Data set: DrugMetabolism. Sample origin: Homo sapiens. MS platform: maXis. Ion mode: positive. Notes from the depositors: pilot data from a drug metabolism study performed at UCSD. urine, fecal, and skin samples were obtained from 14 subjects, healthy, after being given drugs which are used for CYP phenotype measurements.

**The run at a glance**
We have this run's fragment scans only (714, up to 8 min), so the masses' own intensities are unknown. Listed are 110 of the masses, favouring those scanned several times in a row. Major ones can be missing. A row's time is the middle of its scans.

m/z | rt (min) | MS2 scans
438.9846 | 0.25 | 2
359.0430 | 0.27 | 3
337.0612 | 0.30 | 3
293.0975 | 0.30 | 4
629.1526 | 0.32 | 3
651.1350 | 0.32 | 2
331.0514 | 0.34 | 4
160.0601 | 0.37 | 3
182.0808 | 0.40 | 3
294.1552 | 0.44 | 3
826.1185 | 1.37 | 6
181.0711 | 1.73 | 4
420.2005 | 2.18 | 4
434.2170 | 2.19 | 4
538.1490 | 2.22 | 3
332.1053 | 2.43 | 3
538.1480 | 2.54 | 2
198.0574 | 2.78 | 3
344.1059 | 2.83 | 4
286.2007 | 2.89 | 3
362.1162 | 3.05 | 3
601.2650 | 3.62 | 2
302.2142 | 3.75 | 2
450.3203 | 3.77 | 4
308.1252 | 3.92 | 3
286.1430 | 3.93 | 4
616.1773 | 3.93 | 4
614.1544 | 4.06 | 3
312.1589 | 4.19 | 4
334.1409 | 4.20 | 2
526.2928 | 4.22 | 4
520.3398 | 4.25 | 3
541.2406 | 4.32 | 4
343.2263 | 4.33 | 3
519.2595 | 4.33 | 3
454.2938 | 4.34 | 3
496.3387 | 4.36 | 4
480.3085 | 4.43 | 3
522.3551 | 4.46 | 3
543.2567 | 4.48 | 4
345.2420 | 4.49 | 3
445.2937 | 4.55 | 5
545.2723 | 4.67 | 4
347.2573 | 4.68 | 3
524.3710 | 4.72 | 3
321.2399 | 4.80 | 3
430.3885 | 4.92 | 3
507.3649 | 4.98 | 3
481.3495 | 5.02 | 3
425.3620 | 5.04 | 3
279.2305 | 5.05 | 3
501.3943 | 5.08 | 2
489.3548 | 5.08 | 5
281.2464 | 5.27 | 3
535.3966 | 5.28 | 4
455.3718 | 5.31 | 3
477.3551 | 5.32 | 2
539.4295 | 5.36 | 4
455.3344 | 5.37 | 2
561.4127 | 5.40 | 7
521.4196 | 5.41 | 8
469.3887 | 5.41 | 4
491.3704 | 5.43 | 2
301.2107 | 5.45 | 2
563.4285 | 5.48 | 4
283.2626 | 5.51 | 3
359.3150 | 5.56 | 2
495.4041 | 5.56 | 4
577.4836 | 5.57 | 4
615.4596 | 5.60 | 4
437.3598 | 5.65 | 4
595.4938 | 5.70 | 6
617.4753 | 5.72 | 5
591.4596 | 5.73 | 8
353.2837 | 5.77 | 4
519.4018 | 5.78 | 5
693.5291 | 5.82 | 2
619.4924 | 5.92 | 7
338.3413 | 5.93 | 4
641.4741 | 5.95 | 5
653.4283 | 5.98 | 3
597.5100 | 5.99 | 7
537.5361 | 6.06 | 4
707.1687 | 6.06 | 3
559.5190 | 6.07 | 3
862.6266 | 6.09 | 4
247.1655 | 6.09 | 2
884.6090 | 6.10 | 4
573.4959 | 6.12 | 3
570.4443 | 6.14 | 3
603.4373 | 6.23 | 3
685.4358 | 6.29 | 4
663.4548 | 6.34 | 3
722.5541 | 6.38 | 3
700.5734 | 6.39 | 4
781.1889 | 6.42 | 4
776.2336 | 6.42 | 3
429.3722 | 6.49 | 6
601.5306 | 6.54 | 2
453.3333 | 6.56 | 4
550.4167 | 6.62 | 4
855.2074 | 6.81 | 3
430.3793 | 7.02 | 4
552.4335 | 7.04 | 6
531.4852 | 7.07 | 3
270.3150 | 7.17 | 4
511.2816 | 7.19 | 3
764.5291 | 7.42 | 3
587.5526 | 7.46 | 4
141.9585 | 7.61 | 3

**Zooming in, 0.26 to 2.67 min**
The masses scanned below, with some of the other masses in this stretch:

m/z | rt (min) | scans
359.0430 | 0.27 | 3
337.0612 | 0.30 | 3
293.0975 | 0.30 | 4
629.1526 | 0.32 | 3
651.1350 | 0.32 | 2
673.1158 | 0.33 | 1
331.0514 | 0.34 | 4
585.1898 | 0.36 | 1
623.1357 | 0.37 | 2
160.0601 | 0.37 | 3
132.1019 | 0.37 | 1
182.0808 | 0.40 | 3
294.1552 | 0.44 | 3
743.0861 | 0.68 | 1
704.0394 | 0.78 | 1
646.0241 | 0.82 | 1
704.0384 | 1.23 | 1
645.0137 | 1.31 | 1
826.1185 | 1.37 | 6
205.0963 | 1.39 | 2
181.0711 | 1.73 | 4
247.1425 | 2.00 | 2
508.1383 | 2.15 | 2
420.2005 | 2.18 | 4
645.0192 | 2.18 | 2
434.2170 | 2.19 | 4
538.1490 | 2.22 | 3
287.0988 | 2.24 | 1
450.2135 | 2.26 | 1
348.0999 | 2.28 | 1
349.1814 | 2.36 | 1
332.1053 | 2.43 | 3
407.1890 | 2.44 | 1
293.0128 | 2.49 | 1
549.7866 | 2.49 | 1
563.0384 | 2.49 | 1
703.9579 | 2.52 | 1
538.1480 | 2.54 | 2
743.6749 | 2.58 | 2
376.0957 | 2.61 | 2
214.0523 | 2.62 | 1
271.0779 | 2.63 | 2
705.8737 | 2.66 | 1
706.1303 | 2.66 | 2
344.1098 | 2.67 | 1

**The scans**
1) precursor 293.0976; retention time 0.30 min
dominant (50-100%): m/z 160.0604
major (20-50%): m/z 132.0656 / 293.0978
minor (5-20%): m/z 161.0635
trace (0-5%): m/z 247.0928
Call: [M+H]+ of EDTA (C10H16N2O8); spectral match. O=C(O)CN(CCN(CC(=O)O)CC(=O)O)CC(=O)O.
Peak assignments:
132.0656 C5H10NO3+
160.0604 C6H10NO4+ (piece *CCN(CC(=O)O)CC(=O)O)
247.0928 C9H15N2O6+ loss of CH2O2
293.0978 C10H17N2O8+ precursor

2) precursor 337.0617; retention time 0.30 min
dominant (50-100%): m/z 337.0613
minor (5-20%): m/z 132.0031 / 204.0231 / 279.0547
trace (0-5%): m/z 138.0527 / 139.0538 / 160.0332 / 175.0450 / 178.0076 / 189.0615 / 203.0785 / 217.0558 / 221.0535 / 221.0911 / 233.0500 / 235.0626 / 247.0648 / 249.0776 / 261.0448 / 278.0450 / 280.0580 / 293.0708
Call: Appears at about the same time as scan 1, and together they fit one molecule, C10H16N2O8, as [M+H]+ there and [M+2Na-H]+ here. From this scan alone: Best ion formula, uncertain: C10H9N8O6+. A better scan would help confirm this. (p = 0.82)

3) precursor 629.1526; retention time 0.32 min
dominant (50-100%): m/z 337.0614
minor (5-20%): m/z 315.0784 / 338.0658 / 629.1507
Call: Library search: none. Ranked ion formulas (unconfirmed): C27H33O15S+ 0.14.

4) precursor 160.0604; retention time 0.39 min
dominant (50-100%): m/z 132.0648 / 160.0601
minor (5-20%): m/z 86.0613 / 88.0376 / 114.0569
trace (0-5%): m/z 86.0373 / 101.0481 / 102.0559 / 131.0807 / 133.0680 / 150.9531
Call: Likely formula C6H9NO4 ([M+H]+, ion C6H10NO4+). A better scan would help confirm this. (p = 0.82).
Peak assignments:
132.0648 C5H10NO3+ loss of CO
160.0601 C6H10NO4+ precursor
Candidates for C6H9NO4 [M+H]+, with the chance of each:
0.07 methyl 3-formyloxy-2-methyliminopropanoate, CN=C(COC=O)C(=O)OC
0.07 6-methyl-5-oxomorpholine-3-carboxylic acid, CC1OCC(C(=O)O)NC1=O
0.04 3-formyl-1,3-oxazinane-2-carboxylic acid, O=CN1CCCOC1C(=O)O
0.82 other

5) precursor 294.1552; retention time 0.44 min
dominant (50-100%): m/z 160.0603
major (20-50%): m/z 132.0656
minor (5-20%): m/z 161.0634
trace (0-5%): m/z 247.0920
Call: Likely formula C12H23NO7 ([M+H]+, ion C12H24NO7+). (p = 0.77).
Peak assignments:
132.0656 C5H10NO3+
160.0603 C6H10NO4+

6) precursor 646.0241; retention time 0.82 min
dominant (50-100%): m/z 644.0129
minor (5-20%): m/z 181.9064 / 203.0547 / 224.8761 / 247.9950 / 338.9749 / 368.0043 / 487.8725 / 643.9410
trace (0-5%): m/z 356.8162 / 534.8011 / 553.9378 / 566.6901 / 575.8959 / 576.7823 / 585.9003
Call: Likely inorganic or metal-containing ion. (p = 0.65)

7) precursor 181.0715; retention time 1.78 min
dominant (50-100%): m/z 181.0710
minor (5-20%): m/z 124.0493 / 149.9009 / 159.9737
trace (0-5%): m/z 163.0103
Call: Best ion formula, uncertain: C7H9N4O2+. (p = 0.52).
Peak assignments:
124.0493 C5H6N3O+ loss of C2H3NO
181.0710 C7H9N4O2+ precursor
Candidates for C7H8N4O2 [M+H]+, with the chance of each:
0.48 Theophylline, Cn1c(=O)c2[nH]cnc2n(C)c1=O
0.52 other

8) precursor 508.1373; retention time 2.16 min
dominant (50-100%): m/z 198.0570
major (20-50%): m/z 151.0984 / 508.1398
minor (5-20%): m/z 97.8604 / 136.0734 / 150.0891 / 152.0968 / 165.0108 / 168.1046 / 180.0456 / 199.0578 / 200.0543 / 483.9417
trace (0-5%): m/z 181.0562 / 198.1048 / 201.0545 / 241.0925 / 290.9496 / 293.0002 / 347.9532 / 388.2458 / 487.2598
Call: Best ion formula, uncertain: C22H26N3O9S+. (p = 0.54).
Peak assignments:
151.0984 C9H13NO+•
165.0108 C7H5N2OS+
198.0570 C9H12NO2S+
200.0543 C8H10NO5+
508.1398 C22H26N3O9S+ precursor
Candidates for C22H25N3O9S [M+H]+, with the chance of each:
0.14 COc1c(C)cnc(CS(=O)c2nc3ccc(OC4OC(C(=O)O)C(O)C(O)C4O)cc3[nH]2)c1C (in silico)
0.86 other

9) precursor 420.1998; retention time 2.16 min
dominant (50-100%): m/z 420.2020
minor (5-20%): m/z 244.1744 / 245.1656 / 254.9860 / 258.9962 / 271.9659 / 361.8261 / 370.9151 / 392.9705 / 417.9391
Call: Best ion formula, uncertain: C22H30NO7+. A better scan would help confirm this.

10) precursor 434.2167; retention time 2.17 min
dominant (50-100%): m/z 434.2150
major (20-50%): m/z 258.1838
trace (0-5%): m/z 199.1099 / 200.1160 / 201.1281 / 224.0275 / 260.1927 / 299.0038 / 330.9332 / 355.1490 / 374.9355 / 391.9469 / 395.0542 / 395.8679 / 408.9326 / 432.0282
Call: [M+H]+ of C23H31NO7; a weak lead is dextrorphan O-glucuronide, CN1CCC23CCCCC2C1Cc1ccc(OC2OC(C(=O)O)C(O)C(O)C2O)cc13 or something close to it.

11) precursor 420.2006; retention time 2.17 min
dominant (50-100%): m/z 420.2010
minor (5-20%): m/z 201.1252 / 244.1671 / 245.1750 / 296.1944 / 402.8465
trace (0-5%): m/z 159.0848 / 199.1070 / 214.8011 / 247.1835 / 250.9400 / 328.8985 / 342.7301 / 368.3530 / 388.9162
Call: Best ion formula, uncertain: C22H30NO7+.

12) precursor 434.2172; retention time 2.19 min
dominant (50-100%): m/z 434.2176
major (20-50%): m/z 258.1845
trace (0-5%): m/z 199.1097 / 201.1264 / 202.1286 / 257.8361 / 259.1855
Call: Best ion formula, uncertain: C23H32NO7+. A better scan would help confirm this. (p = 0.74).
Peak assignments:
201.1264 C14H17O+
258.1845 C17H24NO+
434.2176 C23H32NO7+ precursor
Candidates for C23H31NO7 [M+H]+, with the chance of each:
0.24 dextrorphan O-glucuronide, CN1CCC23CCCCC2C1Cc1ccc(OC2OC(C(=O)O)C(O)C(O)C2O)cc13
0.03 CN1CCC23CCC1CC2CCc1ccc(OC2OC(C(=O)O)C(O)C(O)C2O)cc13
0.73 other

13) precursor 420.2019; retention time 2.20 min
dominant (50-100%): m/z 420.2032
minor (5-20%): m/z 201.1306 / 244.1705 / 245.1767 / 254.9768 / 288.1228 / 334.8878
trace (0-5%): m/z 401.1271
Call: Best ion formula, uncertain: C22H30NO7+.

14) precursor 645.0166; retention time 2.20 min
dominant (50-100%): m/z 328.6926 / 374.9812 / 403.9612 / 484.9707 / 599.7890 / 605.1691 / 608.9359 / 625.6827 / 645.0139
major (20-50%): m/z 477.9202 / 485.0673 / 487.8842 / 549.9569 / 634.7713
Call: Likely inorganic or metal-containing ion. (p = 0.65)

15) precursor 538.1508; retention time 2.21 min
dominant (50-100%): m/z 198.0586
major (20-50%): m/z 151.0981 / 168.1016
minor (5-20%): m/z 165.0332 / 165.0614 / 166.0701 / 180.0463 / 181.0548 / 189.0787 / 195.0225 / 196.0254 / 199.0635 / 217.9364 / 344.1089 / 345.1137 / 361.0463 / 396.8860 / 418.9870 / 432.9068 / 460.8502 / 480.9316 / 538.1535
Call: Best ion formula, uncertain: C23H28N3O10S+. (p = 0.58).
Peak assignments:
151.0981 C9H13NO+•
166.0701 C5H12NO5+
168.1016 C9H14NO2+
198.0586 C9H12NO2S+
345.1137 C19H21O4S+
538.1535 C23H28N3O10S+ precursor

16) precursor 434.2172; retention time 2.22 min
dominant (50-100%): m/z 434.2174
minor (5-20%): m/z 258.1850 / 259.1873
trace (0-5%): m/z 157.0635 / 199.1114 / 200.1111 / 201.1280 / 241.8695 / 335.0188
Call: [M+H]+ of C23H31NO7; a weak lead is dextrorphan O-glucuronide, CN1CCC23CCCCC2C1Cc1ccc(OC2OC(C(=O)O)C(O)C(O)C2O)cc13 or something close to it. (p = 0.68).
Peak assignments:
157.0635 C11H9O+
199.1114 C14H15O+
201.1280 C14H17O+
258.1850 C17H24NO+
434.2174 C23H32NO7+ precursor

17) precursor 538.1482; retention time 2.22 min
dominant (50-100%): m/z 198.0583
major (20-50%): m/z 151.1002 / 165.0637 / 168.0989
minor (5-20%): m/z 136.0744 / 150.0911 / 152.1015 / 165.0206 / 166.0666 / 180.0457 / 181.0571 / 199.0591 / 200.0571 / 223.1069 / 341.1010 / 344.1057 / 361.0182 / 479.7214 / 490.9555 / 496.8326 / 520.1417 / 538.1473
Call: Best ion formula, uncertain: C23H28N3O10S+. (p = 0.58).
Peak assignments:
136.0744 C8H10NO+
150.0911 C9H12NO+
198.0583 C9H12NO2S+
223.1069 C11H15N2O3+
344.1057 C17H18N3O3S+
361.0182 C16H9O10+
538.1473 C23H28N3O10S+ precursor

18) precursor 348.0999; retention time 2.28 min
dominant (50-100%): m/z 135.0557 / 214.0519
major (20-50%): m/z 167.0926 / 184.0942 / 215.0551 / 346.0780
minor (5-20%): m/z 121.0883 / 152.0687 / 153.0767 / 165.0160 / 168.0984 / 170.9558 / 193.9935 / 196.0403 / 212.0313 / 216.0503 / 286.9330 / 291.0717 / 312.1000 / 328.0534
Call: Likely formula C16H17N3O4S ([M+H]+, ion C16H18N3O4S+).

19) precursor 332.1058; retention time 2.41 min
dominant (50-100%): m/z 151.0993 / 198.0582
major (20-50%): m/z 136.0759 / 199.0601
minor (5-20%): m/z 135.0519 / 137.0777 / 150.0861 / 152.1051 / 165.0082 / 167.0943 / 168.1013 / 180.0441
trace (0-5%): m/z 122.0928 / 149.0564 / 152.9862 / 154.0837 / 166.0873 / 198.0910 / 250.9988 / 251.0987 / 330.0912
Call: [M+H]+ of C16H17N3O3S, probably COc1c(C)cnc(CS(=O)c2nc3ccc(O)cc3[nH]2)c1C. (p = 0.73).
Peak assignments:
136.0759 C8H10NO+ (piece *c1ncc(C)c(OC)c1C)
150.0861 C4H12N3O3+
151.0993 C9H13NO+•
168.1013 C9H14NO2+
198.0582 C9H12NO2S+ (piece *S(=O)Cc1ncc(C)c(OC)c1C)
Candidates for C16H17N3O3S [M+H]+, with the chance of each:
0.73 COc1c(C)cnc(CS(=O)c2nc3ccc(O)cc3[nH]2)c1C
0.03 COc1c(C)cnc(CS(=O)c2nc3c([nH]2)C=CCC3=O)c1C
0.24 other

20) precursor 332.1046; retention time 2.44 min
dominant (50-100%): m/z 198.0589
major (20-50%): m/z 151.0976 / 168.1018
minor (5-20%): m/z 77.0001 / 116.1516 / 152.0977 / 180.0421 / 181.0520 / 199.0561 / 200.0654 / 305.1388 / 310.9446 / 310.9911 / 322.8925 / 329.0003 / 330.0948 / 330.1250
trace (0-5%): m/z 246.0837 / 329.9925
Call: Likely formula C16H17N3O3S ([M+H]+, ion C16H18N3O3S+). (p = 0.71).
Peak assignments:
168.1018 C9H14NO2+
198.0589 C9H12NO2S+
Candidates for C16H17N3O3S [M+H]+, with the chance of each:
0.44 COc1c(C)cnc(CS(=O)c2nc3ccc(O)cc3[nH]2)c1C
0.04 COc1c(C)cnc(CS(=O)c2nc3ccccc3n2O)c1C
0.52 other

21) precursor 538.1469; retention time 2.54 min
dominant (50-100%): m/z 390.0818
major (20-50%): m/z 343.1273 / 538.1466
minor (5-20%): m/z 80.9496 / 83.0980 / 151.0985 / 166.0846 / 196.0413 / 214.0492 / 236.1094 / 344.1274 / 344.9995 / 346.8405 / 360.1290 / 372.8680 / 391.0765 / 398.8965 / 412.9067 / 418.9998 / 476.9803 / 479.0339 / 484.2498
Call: [M+H]+ of C23H27N3O10S; a weak lead is COc1ccc2nc(S(=O)Cc3ncc(COC4OC(C(=O)O)C(O)C(O)C4O)c(OC)c3C)[nH]c2c1 or something close to it. (p = 0.61).
Peak assignments:
151.0985 C9H13NO+•
196.0413 C9H10NO2S+
236.1094 C13H18NOS+
360.1290 C15H22NO9+
390.0818 C18H16NO9+
391.0765 C17H15N2O9+
538.1466 C23H28N3O10S+ precursor

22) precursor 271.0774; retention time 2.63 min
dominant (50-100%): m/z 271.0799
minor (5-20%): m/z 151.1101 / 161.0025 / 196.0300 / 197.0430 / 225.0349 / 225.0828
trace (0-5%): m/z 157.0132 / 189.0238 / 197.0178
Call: Best ion formula, uncertain: C10H16NaO7+. A better scan would help confirm this.

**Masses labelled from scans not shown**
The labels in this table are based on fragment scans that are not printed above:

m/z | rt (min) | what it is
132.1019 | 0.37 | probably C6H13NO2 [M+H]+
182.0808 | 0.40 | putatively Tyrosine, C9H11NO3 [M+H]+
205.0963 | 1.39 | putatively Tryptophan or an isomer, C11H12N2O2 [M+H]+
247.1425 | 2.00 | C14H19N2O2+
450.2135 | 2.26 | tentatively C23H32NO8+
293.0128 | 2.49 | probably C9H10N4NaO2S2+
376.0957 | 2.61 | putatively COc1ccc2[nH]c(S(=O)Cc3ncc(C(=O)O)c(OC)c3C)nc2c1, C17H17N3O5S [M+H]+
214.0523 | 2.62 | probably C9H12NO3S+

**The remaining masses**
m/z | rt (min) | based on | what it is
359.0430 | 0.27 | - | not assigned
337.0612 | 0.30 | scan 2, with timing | tentatively C10H9N8O6+, though it may just be [M+2Na-H]+ of the molecule that gives 293.0975 (putatively EDTA), usually a lab contaminant
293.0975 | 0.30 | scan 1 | putatively EDTA, C10H16N2O8 [M+H]+, usually a lab contaminant
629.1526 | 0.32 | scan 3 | not assigned
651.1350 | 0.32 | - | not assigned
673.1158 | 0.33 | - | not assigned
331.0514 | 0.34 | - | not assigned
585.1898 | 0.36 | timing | probably [2M+H]+ of the molecule that gives 293.0975 (putatively EDTA), usually a lab contaminant
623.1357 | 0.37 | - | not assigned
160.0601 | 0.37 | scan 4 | probably C6H9NO4 [M+H]+
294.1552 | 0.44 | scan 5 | probably C12H23NO7 [M+H]+
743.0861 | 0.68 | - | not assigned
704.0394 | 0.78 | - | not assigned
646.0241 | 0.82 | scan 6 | probably an inorganic or metal-containing ion
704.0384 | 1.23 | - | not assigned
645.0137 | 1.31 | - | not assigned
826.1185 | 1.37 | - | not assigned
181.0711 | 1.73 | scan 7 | tentatively C7H9N4O2+
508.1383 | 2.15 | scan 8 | tentatively C22H26N3O9S+
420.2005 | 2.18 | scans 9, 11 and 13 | tentatively C22H30NO7+
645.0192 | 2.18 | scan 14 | probably an inorganic or metal-containing ion
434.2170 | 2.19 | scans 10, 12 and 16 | tentatively dextrorphan O-glucuronide or an isomer, C23H31NO7 [M+H]+
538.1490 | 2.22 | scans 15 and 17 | tentatively C23H28N3O10S+
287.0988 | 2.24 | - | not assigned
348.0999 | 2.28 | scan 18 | probably C16H17N3O4S [M+H]+
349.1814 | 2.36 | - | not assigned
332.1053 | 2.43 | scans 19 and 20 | likely COc1c(C)cnc(CS(=O)c2nc3ccc(O)cc3[nH]2)c1C, C16H17N3O3S [M+H]+
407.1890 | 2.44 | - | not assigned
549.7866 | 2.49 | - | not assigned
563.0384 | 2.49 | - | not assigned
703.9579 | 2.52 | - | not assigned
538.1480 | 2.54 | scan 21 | tentatively COc1ccc2nc(S(=O)Cc3ncc(COC4OC(C(=O)O)C(O)C(O)C4O)c(OC)c3C)[nH]c2c1 or an isomer, C23H27N3O10S [M+H]+
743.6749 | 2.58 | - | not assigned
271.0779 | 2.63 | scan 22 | tentatively C10H16NaO7+
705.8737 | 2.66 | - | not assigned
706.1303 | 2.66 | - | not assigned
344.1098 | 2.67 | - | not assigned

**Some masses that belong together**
- At 0.30 min, 2 masses probably come from one molecule, putatively EDTA (C10H16N2O8), usually a lab contaminant: 293.0975 [M+H]+ and 585.1898 [2M+H]+.